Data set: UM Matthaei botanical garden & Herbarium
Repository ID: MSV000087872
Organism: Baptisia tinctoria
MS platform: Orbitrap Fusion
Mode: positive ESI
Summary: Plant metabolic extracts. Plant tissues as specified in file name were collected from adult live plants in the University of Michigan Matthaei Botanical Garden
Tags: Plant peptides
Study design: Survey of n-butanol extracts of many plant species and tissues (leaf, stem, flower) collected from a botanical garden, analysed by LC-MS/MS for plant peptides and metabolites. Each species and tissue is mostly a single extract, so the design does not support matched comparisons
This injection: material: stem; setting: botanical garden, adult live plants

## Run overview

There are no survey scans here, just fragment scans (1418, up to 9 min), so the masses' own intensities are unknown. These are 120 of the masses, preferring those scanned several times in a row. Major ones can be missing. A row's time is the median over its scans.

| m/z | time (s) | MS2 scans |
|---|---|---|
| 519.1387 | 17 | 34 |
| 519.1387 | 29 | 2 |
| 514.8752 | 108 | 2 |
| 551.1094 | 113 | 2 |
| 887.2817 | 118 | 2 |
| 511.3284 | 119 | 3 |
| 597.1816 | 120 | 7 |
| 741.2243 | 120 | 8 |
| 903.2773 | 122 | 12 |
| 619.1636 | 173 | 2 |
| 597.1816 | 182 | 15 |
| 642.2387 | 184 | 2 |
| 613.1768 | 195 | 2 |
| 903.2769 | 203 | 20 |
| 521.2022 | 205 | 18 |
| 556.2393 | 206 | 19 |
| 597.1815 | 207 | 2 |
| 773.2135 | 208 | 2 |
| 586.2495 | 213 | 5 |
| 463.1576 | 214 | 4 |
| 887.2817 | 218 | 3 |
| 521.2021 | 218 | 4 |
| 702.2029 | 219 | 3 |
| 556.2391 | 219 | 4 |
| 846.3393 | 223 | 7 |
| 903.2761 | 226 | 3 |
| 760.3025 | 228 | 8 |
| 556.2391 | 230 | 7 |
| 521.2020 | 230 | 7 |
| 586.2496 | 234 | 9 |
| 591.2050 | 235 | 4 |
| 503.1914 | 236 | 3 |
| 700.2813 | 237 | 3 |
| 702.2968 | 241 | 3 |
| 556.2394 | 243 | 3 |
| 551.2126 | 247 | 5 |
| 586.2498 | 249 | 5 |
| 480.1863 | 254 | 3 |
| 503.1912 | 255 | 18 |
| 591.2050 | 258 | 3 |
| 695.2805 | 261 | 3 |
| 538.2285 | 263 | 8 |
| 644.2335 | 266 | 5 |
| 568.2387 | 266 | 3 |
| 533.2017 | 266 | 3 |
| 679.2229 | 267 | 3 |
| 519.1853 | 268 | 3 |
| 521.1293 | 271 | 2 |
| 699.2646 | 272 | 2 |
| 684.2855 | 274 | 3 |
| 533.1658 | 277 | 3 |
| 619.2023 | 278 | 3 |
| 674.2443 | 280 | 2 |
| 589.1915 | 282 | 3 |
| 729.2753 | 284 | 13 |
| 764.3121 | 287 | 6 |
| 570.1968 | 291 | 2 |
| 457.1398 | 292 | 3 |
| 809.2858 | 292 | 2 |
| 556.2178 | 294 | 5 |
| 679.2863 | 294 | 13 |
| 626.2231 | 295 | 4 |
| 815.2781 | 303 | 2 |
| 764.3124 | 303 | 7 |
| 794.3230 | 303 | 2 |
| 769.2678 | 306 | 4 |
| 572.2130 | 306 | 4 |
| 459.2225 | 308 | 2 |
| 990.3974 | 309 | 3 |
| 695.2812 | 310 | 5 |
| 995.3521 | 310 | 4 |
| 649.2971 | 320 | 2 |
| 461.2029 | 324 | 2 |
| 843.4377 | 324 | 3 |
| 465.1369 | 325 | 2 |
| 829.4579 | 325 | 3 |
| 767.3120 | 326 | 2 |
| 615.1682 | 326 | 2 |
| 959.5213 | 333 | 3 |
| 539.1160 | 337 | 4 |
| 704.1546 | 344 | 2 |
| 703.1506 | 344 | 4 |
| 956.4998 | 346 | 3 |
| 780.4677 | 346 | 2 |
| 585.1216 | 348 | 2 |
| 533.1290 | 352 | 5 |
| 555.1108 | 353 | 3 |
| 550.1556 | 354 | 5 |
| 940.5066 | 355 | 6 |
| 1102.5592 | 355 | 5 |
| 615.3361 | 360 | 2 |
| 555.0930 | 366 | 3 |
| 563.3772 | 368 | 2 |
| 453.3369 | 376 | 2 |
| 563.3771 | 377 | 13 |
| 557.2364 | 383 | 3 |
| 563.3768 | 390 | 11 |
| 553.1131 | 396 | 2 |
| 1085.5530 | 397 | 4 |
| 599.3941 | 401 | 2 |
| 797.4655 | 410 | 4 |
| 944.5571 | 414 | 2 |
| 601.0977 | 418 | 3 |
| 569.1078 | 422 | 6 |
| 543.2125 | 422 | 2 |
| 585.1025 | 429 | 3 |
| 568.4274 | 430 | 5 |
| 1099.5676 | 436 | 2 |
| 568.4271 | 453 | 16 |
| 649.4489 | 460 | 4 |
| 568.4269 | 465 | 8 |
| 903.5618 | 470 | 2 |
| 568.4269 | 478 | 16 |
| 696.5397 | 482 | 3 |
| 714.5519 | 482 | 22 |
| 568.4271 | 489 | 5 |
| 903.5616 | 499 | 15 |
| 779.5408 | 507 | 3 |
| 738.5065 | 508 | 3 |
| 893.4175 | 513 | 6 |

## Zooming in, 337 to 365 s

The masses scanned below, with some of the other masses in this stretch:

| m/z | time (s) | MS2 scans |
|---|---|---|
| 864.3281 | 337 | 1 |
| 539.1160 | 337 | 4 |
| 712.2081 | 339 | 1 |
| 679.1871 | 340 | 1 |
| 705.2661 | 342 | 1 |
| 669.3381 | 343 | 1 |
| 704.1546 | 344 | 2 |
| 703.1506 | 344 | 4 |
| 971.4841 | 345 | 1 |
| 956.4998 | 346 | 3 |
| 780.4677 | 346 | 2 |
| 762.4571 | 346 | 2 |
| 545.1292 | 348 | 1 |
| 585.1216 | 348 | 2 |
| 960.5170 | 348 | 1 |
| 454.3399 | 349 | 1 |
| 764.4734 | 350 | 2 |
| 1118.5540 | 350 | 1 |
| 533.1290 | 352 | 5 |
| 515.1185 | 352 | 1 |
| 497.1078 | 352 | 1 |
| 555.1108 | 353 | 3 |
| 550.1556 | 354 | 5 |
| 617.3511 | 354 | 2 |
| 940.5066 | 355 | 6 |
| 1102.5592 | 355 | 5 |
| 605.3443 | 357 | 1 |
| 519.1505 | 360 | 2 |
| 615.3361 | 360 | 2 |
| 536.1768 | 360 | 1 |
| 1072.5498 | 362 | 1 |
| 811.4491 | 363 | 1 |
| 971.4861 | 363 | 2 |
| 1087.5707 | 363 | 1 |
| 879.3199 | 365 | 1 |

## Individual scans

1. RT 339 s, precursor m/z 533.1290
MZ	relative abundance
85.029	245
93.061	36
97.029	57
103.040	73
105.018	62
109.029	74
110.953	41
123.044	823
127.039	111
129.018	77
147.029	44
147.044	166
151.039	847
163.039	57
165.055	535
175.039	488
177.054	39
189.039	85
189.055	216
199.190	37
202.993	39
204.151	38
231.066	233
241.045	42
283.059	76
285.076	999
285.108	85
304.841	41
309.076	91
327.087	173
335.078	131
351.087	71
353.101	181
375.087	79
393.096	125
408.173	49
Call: [M+H]+ of C25H24O13. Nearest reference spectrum Maackiain-3-O-glucosyl-6''-O-malonate, O=C(O)CC(=O)OCC1OC(Oc2ccc3c(c2)OCC2c4cc5c(cc4OC32)OCO5)C(O)C(O)C1O; the fit is partial, so an isomer is as likely. Class: Phenylpropanoids and polyketides > Isoflavonoids.
Annotated peaks:
  393.096: C22H17O7+
  351.087: C20H15O6+
  327.087: C18H15O6+
  309.076: C18H13O5+
  285.076: C16H13O5+
  189.055: C11H9O3+
  189.039: C7H9O6+
  175.039: C10H7O3+
  165.055: C9H9O3+
  163.039: C9H7O3+
  151.039: C8H7O3+
  147.044: C9H7O2+
  127.039: C6H7O3+
  123.044: C7H7O2+
  105.018: C3H5O4+
  85.029: C4H5O2+

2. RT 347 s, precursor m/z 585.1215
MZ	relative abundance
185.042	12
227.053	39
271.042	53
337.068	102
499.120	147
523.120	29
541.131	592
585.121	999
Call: Likely formula C26H26O14 ([M+Na]+, ion C26H26NaO14+).
Annotated peaks:
  585.121: C26H26NaO14+ precursor
  541.131: C25H26NaO12+ loss of CO2
  523.120: C25H24NaO11+ loss of CH2O3
  499.120: C23H24NaO11+ loss of C3H2O3
  337.068: C17H14NaO6+
  271.042: C9H12NaO8+
  227.053: C8H12NaO6+

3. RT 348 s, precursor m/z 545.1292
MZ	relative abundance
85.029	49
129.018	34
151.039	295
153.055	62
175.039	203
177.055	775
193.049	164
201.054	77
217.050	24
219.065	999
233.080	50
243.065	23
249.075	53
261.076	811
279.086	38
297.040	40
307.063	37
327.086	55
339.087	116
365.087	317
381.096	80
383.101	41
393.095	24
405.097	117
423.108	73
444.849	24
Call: Likely formula C26H24O13 ([M+H]+, ion C26H25O13+).
Annotated peaks:
  423.108: C23H19O8+
  405.097: C23H17O7+
  381.096: C21H17O7+
  365.087: C17H17O9+
  339.087: C19H15O6+
  327.086: C18H15O6+
  297.040: C16H9O6+
  261.076: C14H13O5+
  249.075: C13H13O5+
  233.080: C13H13O4+
  219.065: C12H11O4+
  201.054: C12H9O3+
  193.049: C10H9O4+
  177.055: C10H9O3+
  175.039: C10H7O3+
  153.055: C8H9O3+
  151.039: C8H7O3+
  85.029: C4H5O2+

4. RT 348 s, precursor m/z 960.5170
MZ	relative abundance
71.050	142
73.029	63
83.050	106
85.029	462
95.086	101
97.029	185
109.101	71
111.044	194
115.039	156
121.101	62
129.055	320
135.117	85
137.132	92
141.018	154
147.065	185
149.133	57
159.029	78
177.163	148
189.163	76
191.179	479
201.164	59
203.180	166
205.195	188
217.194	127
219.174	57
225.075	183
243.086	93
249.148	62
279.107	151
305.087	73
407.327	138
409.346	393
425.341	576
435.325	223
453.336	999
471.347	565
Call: Likely formula C47H74O19 ([M+NH4]+, ion C47H78NO19+).
Annotated peaks:
  471.347: C30H47O4+
  453.336: C30H45O3+
  435.325: C30H43O2+
  425.341: C29H45O2+
  409.346: C29H45O+
  305.087: C12H17O9+
  279.107: C11H19O8+
  249.148: C15H21O3+
  243.086: C11H15O6+
  225.075: C11H13O5+
  219.174: C15H23O+
  217.194: C16H25+
  205.195: C15H25+
  203.180: C15H23+
  201.164: C15H21+
  191.179: C14H23+
  189.163: C14H21+
  177.163: C13H21+
  159.029: C6H7O5+
  149.133: C11H17+
  147.065: C6H11O4+
  141.018: C6H5O4+
  137.132: C10H17+
  135.117: C10H15+
  129.055: C6H9O3+
  121.101: C9H13+
  115.039: C5H7O3+
  111.044: C6H7O2+
  109.101: C8H13+
  97.029: C5H5O2+
  95.086: C7H11+
  85.029: C4H5O2+
  83.050: C5H7O+
  73.029: C3H5O2+
  71.050: C4H7O+

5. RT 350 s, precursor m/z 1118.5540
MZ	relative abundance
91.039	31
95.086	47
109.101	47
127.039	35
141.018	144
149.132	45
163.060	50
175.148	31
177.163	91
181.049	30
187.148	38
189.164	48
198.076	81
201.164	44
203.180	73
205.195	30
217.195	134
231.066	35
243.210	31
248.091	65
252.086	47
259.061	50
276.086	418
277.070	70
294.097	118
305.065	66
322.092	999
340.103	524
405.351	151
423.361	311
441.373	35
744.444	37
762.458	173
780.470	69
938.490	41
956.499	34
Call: Tentative composition C52H89KNO22+. This ion alone may not settle the call.
Annotated peaks:
  938.490: C46H77KNO16+
  762.458: C40H69KNO10+
  405.351: C30H45+
  340.103: C15H18NO8+
  322.092: C15H16NO7+
  305.065: C15H13O7+
  294.097: C14H16NO6+
  277.070: C14H13O6+
  276.086: C14H14NO5+
  259.061: C14H11O5+
  252.086: C12H14NO5+
  217.195: C16H25+
  203.180: C15H23+
  201.164: C15H21+
  198.076: C9H12NO4+
  189.164: C14H21+
  177.163: C13H21+
  163.060: C6H11O5+
  149.132: C11H17+
  141.018: C6H5O4+
  109.101: C8H13+
  95.086: C7H11+

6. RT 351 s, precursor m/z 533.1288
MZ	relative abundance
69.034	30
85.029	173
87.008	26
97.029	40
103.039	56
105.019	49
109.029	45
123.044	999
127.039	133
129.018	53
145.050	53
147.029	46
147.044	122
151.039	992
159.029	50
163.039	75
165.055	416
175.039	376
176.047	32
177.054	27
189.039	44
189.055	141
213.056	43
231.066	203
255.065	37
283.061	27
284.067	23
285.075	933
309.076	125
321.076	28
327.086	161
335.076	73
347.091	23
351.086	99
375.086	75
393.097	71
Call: Putatively Maackiain-3-O-glucosyl-6''-O-malonate (C25H24O13, [M+H]+): O=C(O)CC(=O)OCC1OC(Oc2ccc3c(c2)OCC2c4cc5c(cc4OC32)OCO5)C(O)C(O)C1O A positional isomer or stereoisomer could give the same spectrum. (Phenylpropanoids and polyketides > Isoflavonoids).
Annotated peaks:
  393.097: C22H17O7+
  351.086: C20H15O6+
  335.076: C16H15O8+
  327.086: C18H15O6+
  309.076: C18H13O5+
  285.075: C16H13O5+
  255.065: C15H11O4+
  189.055: C11H9O3+
  189.039: C7H9O6+
  175.039: C10H7O3+
  165.055: C9H9O3+
  163.039: C9H7O3+
  159.029: C6H7O5+
  151.039: C8H7O3+
  147.044: C9H7O2+
  145.050: C6H9O4+
  127.039: C6H7O3+
  123.044: C7H7O2+
  105.019: C3H5O4+
  85.029: C4H5O2+

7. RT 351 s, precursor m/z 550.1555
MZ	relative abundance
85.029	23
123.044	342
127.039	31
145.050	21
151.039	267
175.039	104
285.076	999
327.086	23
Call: Elutes with scan 6, and together they fit one molecule, C25H24O13, as [M+H]+ there and [M+NH4]+ here. [M+NH4]+, C25H24O13, O=C(O)CC(=O)OCC1OC(Oc2ccc3c(c2)OCC2c4cc5c(cc4OC32)OCO5)C(O)C(O)C1O, Maackiain-3-O-glucosyl-6''-O-malonate [level 2] No standard was run, so an isomer is possible. Compound class: Phenylpropanoids and polyketides / Isoflavonoids.
Annotated peaks:
  327.086: C18H15O6+
  285.076: C16H13O5+
  175.039: C10H7O3+
  151.039: C8H7O3+
  145.050: C6H9O4+
  127.039: C6H7O3+
  123.044: C7H7O2+
  85.029: C4H5O2+

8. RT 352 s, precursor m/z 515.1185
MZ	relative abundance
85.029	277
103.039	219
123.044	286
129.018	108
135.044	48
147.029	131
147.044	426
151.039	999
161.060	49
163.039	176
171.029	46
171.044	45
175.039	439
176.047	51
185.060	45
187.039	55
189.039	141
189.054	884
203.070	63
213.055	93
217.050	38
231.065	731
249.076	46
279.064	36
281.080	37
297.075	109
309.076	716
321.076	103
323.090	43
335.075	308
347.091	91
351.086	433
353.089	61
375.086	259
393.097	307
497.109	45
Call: Appears at about the same time as scan 6, and the two masses fit one molecule, C25H24O13, as [M+H]+ there and [M+H-H2O]+ here. So this ion is probably C25H23O12+.
Annotated peaks:
  497.109: C25H21O11+ loss of H2O
  393.097: C22H17O7+
  375.086: C22H15O6+
  351.086: C20H15O6+
  347.091: C21H15O5+
  335.075: C16H15O8+
  321.076: C19H13O5+
  309.076: C18H13O5+
  297.075: C17H13O5+
  249.076: C13H13O5+
  231.065: C13H11O4+
  213.055: C13H9O3+
  203.070: C12H11O3+
  189.054: C11H9O3+
  189.039: C7H9O6+
  187.039: C11H7O3+
  185.060: C12H9O2+
  175.039: C10H7O3+
  171.044: C11H7O2+
  171.029: C7H7O5+
  163.039: C9H7O3+
  161.060: C10H9O2+
  151.039: C8H7O3+
  147.044: C9H7O2+
  147.029: C5H7O5+
  135.044: C8H7O2+
  129.018: C5H5O4+
  123.044: C7H7O2+
  103.039: C4H7O3+
  85.029: C4H5O2+

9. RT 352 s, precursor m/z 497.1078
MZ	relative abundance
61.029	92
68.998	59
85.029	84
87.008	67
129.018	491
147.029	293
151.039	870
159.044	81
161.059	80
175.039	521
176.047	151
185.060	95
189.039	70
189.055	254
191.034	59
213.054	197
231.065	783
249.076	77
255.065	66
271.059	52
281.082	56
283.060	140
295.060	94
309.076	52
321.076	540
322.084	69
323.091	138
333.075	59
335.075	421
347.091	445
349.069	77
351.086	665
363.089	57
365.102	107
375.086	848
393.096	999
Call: Ion formula C25H21O11+; adduct and structure open. Class: Isoflavonoids.
Annotated peaks:
  393.096: C22H17O7+
  375.086: C22H15O6+
  365.102: C21H17O6+
  351.086: C20H15O6+
  347.091: C21H15O5+
  335.075: C16H15O8+
  333.075: C20H13O5+
  323.091: C19H15O5+
  321.076: C19H13O5+
  309.076: C18H13O5+
  295.060: C17H11O5+
  283.060: C16H11O5+
  281.082: C17H13O4+
  255.065: C15H11O4+
  249.076: C13H13O5+
  231.065: C13H11O4+
  213.054: C13H9O3+
  191.034: C10H7O4+
  189.055: C11H9O3+
  189.039: C7H9O6+
  185.060: C12H9O2+
  176.047: C10H8O3+•
  175.039: C10H7O3+
  161.059: C10H9O2+
  159.044: C10H7O2+
  151.039: C8H7O3+
  147.029: C5H7O5+
  129.018: C5H5O4+
  87.008: C3H3O3+
  85.029: C4H5O2+
  68.998: C3HO2+
  61.029: C2H5O2+

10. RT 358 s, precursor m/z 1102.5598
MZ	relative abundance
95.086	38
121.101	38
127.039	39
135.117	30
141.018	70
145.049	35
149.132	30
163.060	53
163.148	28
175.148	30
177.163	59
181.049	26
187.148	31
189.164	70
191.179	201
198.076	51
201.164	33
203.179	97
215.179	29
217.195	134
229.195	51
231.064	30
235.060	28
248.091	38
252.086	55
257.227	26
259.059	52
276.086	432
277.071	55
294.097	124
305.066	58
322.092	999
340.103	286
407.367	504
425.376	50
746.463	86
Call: Tentative composition C50H88NO25+. This ion alone may not settle the call.
Annotated peaks:
  407.367: C30H47+
  340.103: C15H18NO8+
  322.092: C15H16NO7+
  305.066: C15H13O7+
  294.097: C14H16NO6+
  277.071: C14H13O6+
  276.086: C14H14NO5+
  259.059: C14H11O5+
  252.086: C12H14NO5+
  229.195: C17H25+
  217.195: C16H25+
  203.179: C15H23+
  198.076: C9H12NO4+
  191.179: C14H23+
  189.164: C14H21+
  177.163: C13H21+
  163.060: C6H11O5+
  141.018: C6H5O4+

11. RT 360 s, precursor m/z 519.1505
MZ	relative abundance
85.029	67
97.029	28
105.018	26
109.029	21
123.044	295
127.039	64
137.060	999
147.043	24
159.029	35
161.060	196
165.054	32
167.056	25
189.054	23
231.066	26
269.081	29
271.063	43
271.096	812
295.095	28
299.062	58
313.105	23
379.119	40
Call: Tentatively 6'-Malonyl-3-Glu Medicarpin (NMR), COc1ccc2c(c1)OC1c3ccc(OC4OC(COC(=O)CC(=O)O)C(O)C(O)C4O)cc3OCC21 or a related isomer (C25H26O12, [M+H]+). Class: Isoflavonoids.
Annotated peaks:
  299.062: C9H15O11+
  271.096: C16H15O4+
  161.060: C10H9O2+
  137.060: C8H9O2+
  127.039: C6H7O3+
  123.044: C7H7O2+
  85.029: C4H5O2+

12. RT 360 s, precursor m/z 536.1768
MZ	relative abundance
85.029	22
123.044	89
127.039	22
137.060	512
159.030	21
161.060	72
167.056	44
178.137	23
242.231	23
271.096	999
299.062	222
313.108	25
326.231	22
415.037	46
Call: Appears at about the same time as scan 11, and together they fit one molecule, C25H26O12, as [M+H]+ there and [M+NH4]+ here. Likely 6'-Malonyl-3-Glu Medicarpin (NMR), COc1ccc2c(c1)OC1c3ccc(OC4OC(COC(=O)CC(=O)O)C(O)C(O)C4O)cc3OCC21 or a close isomer (C25H26O12, [M+NH4]+). Class: Isoflavonoids.
Annotated peaks:
  299.062: C9H15O11+
  271.096: C16H15O4+
  161.060: C10H9O2+
  137.060: C8H9O2+
  123.044: C7H7O2+

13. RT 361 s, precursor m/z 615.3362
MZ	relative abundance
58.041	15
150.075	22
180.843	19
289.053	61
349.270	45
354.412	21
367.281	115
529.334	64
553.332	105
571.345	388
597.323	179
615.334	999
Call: Likely formula C29H52O12 ([M+Na]+, ion C29H52NaO12+).
Annotated peaks:
  615.334: C29H52NaO12+ precursor
  597.323: C29H50NaO11+ loss of H2O
  571.345: C28H52NaO10+ loss of CO2
  529.334: C26H50NaO9+ loss of C3H2O3
  367.281: C20H40NaO4+
  289.053: C9H14NaO9+

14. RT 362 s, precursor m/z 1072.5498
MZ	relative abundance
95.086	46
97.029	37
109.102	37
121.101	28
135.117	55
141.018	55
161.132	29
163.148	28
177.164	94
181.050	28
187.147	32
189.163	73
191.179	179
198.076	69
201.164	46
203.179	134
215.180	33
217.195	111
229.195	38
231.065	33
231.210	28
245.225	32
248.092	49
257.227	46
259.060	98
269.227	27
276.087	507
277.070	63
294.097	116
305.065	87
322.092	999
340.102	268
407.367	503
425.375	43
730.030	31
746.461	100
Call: Low-mass fragments fit 141.018 C6H5O4+, 135.117 C10H15+. No confident formula. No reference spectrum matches.

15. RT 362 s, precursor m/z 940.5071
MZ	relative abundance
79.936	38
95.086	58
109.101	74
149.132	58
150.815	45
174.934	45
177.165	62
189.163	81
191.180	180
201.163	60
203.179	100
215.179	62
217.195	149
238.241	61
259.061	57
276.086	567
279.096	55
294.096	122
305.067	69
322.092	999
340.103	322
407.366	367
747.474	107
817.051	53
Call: Low-mass fragments fit 149.132 C11H17+, 109.101 C8H13+, 95.086 C7H11+. No confident formula. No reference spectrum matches.

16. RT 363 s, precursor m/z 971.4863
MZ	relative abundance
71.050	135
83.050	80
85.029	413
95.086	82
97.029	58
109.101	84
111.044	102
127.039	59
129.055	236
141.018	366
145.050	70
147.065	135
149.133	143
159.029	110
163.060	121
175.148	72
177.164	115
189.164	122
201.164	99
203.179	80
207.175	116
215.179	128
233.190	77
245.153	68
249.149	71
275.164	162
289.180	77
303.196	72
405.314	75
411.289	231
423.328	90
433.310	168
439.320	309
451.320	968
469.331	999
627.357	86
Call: Tentatively CC1OC(OC2C(OC3C(OC4CCC5(C)C(CCC6(C)C5CC=C5C7CC(C)(C(=O)O)CC(=O)C7(C)CCC56C)C4(C)CO)OC(C(=O)O)C(O)C3O)OC(CO)C(O)C2O)C(O)C(O)C1O or a related isomer (C48H74O20, [M+H]+).
Annotated peaks:
  627.357: C29H55O14+
  469.331: C30H45O4+
  451.320: C30H43O3+
  439.320: C29H43O3+
  433.310: C30H41O2+
  411.289: C27H39O3+
  405.314: C29H41O+
  303.196: C19H27O3+
  289.180: C18H25O3+
  275.164: C17H23O3+
  249.149: C15H21O3+
  245.153: C16H21O2+
  233.190: C16H25O+
  215.179: C16H23+
  207.175: C14H23O+
  203.179: C15H23+
  201.164: C15H21+
  189.164: C14H21+
  177.164: C13H21+
  175.148: C13H19+
  163.060: C6H11O5+
  159.029: C6H7O5+
  149.133: C11H17+
  147.065: C6H11O4+
  145.050: C6H9O4+
  141.018: C6H5O4+
  129.055: C6H9O3+
  127.039: C6H7O3+
  111.044: C6H7O2+
  109.101: C8H13+
  97.029: C5H5O2+
  95.086: C7H11+
  85.029: C4H5O2+
  83.050: C5H7O+
  71.050: C4H7O+

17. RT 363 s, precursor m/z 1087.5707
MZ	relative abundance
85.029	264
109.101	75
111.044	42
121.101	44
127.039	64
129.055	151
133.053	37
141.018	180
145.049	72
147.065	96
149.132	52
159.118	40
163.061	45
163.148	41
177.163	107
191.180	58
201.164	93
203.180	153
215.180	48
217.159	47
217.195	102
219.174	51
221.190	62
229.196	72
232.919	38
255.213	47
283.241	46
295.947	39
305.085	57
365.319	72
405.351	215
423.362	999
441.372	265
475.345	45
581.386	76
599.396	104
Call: Likely formula C54H88O23 ([M+H-H2O]+, ion C54H87O22+).
Annotated peaks:
  599.396: C36H55O7+
  441.372: C30H49O2+
  423.362: C30H47O+
  405.351: C30H45+
  365.319: C27H41+
  229.196: C17H25+
  221.190: C15H25O+
  219.174: C15H23O+
  217.195: C16H25+
  217.159: C15H21O+
  215.180: C16H23+
  203.180: C15H23+
  201.164: C15H21+
  191.180: C14H23+
  177.163: C13H21+
  163.148: C12H19+
  163.061: C6H11O5+
  149.132: C11H17+
  147.065: C6H11O4+
  145.049: C6H9O4+
  141.018: C6H5O4+
  129.055: C6H9O3+
  127.039: C6H7O3+
  121.101: C9H13+
  111.044: C6H7O2+
  109.101: C8H13+
  85.029: C4H5O2+
Chance of each structure for C54H88O23 [M+H-H2O]+:
  Primulic acid, CC1OC(OC2C(OC3CCC4(C)C(CCC5(C)C4CC=C4C6CC(C)(C)CCC6(CO)C(O)CC45C)C3(C)C)OC(C(=O)O)C(OC3OC(COC4OC(CO)C(O)C(O)C4O)C(O)C(O)C3O)C2O)C(O)C(O)C1O 0.20
  other 0.80

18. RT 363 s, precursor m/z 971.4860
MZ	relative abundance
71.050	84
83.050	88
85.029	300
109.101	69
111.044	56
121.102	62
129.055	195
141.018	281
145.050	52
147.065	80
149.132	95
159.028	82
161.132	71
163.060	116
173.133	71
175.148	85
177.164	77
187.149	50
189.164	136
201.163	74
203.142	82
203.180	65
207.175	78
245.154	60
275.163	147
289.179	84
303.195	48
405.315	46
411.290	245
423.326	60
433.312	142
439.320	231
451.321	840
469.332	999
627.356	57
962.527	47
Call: Tentatively CC1OC(OC2C(OC3C(OC4CCC5(C)C(CCC6(C)C5CC=C5C7CC(C)(C(=O)O)CC(=O)C7(C)CCC56C)C4(C)CO)OC(C(=O)O)C(O)C3O)OC(CO)C(O)C2O)C(O)C(O)C1O or a related isomer (C48H74O20, [M+H]+).
Annotated peaks:
  469.332: C30H45O4+
  451.321: C30H43O3+
  439.320: C29H43O3+
  433.312: C30H41O2+
  423.326: C29H43O2+
  411.290: C27H39O3+
  405.315: C29H41O+
  303.195: C19H27O3+
  245.154: C16H21O2+
  207.175: C14H23O+
  203.180: C15H23+
  203.142: C14H19O+
  201.163: C15H21+
  189.164: C14H21+
  187.149: C14H19+
  177.164: C13H21+
  175.148: C13H19+
  173.133: C13H17+
  163.060: C6H11O5+
  161.132: C12H17+
  159.028: C6H7O5+
  149.132: C11H17+
  147.065: C6H11O4+
  145.050: C6H9O4+
  141.018: C6H5O4+
  129.055: C6H9O3+
  121.102: C9H13+
  111.044: C6H7O2+
  109.101: C8H13+
  85.029: C4H5O2+
  83.050: C5H7O+
  71.050: C4H7O+

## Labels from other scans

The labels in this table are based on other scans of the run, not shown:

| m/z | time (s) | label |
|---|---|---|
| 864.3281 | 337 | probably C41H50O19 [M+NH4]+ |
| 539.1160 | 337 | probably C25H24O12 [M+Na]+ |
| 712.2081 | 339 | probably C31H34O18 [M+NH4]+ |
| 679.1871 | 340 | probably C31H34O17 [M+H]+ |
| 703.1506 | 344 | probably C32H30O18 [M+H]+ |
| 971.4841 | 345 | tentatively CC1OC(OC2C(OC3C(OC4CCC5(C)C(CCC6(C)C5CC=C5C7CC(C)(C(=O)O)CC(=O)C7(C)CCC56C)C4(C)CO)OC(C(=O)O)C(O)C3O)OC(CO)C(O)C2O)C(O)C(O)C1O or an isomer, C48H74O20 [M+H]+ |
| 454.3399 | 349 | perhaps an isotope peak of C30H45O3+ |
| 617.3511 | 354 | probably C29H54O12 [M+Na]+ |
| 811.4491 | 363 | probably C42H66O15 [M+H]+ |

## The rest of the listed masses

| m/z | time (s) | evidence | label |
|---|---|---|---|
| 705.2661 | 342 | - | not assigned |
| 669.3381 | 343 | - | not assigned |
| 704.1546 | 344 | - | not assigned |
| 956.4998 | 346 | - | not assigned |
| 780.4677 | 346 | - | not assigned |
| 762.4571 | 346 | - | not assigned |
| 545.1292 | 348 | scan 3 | probably C26H24O13 [M+H]+ |
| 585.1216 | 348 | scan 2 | probably C26H26O14 [M+Na]+ |
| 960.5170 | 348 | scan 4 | probably C47H74O19 [M+NH4]+ |
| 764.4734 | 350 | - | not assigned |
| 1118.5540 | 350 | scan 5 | tentatively C52H89KNO22+ |
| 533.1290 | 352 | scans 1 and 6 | putatively Maackiain-3-O-glucosyl-6''-O-malonate or an isomer, C25H24O13 [M+H]+ |
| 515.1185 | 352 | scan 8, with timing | probably [M+H-H2O]+ of the molecule that gives 533.1290 (putatively Maackiain-3-O-glucosyl-6''-O-malonate or an isomer) |
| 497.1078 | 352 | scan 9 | C25H21O11+ |
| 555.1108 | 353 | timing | probably [M+Na]+ of the molecule that gives 533.1290 (putatively Maackiain-3-O-glucosyl-6''-O-malonate or an isomer) |
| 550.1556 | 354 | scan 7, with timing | probably [M+NH4]+ of the molecule that gives 533.1290 (putatively Maackiain-3-O-glucosyl-6''-O-malonate or an isomer) |
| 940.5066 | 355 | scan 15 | not assigned |
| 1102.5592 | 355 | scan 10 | tentatively C50H88NO25+ |
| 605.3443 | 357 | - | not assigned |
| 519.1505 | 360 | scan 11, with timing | probably [M+H]+ of the molecule that gives 536.1768 (likely 6'-Malonyl-3-Glu Medicarpin (NMR) or an isomer) |
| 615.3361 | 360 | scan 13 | probably C29H52O12 [M+Na]+ |
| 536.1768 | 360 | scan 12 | likely 6'-Malonyl-3-Glu Medicarpin (NMR) or an isomer, C25H26O12 [M+NH4]+ |
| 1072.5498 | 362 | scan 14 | not assigned |
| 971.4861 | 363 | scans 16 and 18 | tentatively CC1OC(OC2C(OC3C(OC4CCC5(C)C(CCC6(C)C5CC=C5C7CC(C)(C(=O)O)CC(=O)C7(C)CCC56C)C4(C)CO)OC(C(=O)O)C(O)C3O)OC(CO)C(O)C2O)C(O)C(O)C1O or an isomer, C48H74O20 [M+H]+ |
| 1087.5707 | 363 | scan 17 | probably C54H88O23 [M+H-H2O]+ |
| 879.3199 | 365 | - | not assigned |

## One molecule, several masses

- At 352 s, 4 masses probably come from one molecule, putatively Maackiain-3-O-glucosyl-6''-O-malonate or an isomer (C25H24O13): 533.1290 [M+H]+, 555.1108 [M+Na]+, 550.1556 [M+NH4]+ and 515.1185 [M+H-H2O]+.
- At 360 s, 2 masses probably come from one molecule, likely 6'-Malonyl-3-Glu Medicarpin (NMR) or an isomer (C25H26O12): 536.1768 [M+NH4]+ and 519.1505 [M+H]+.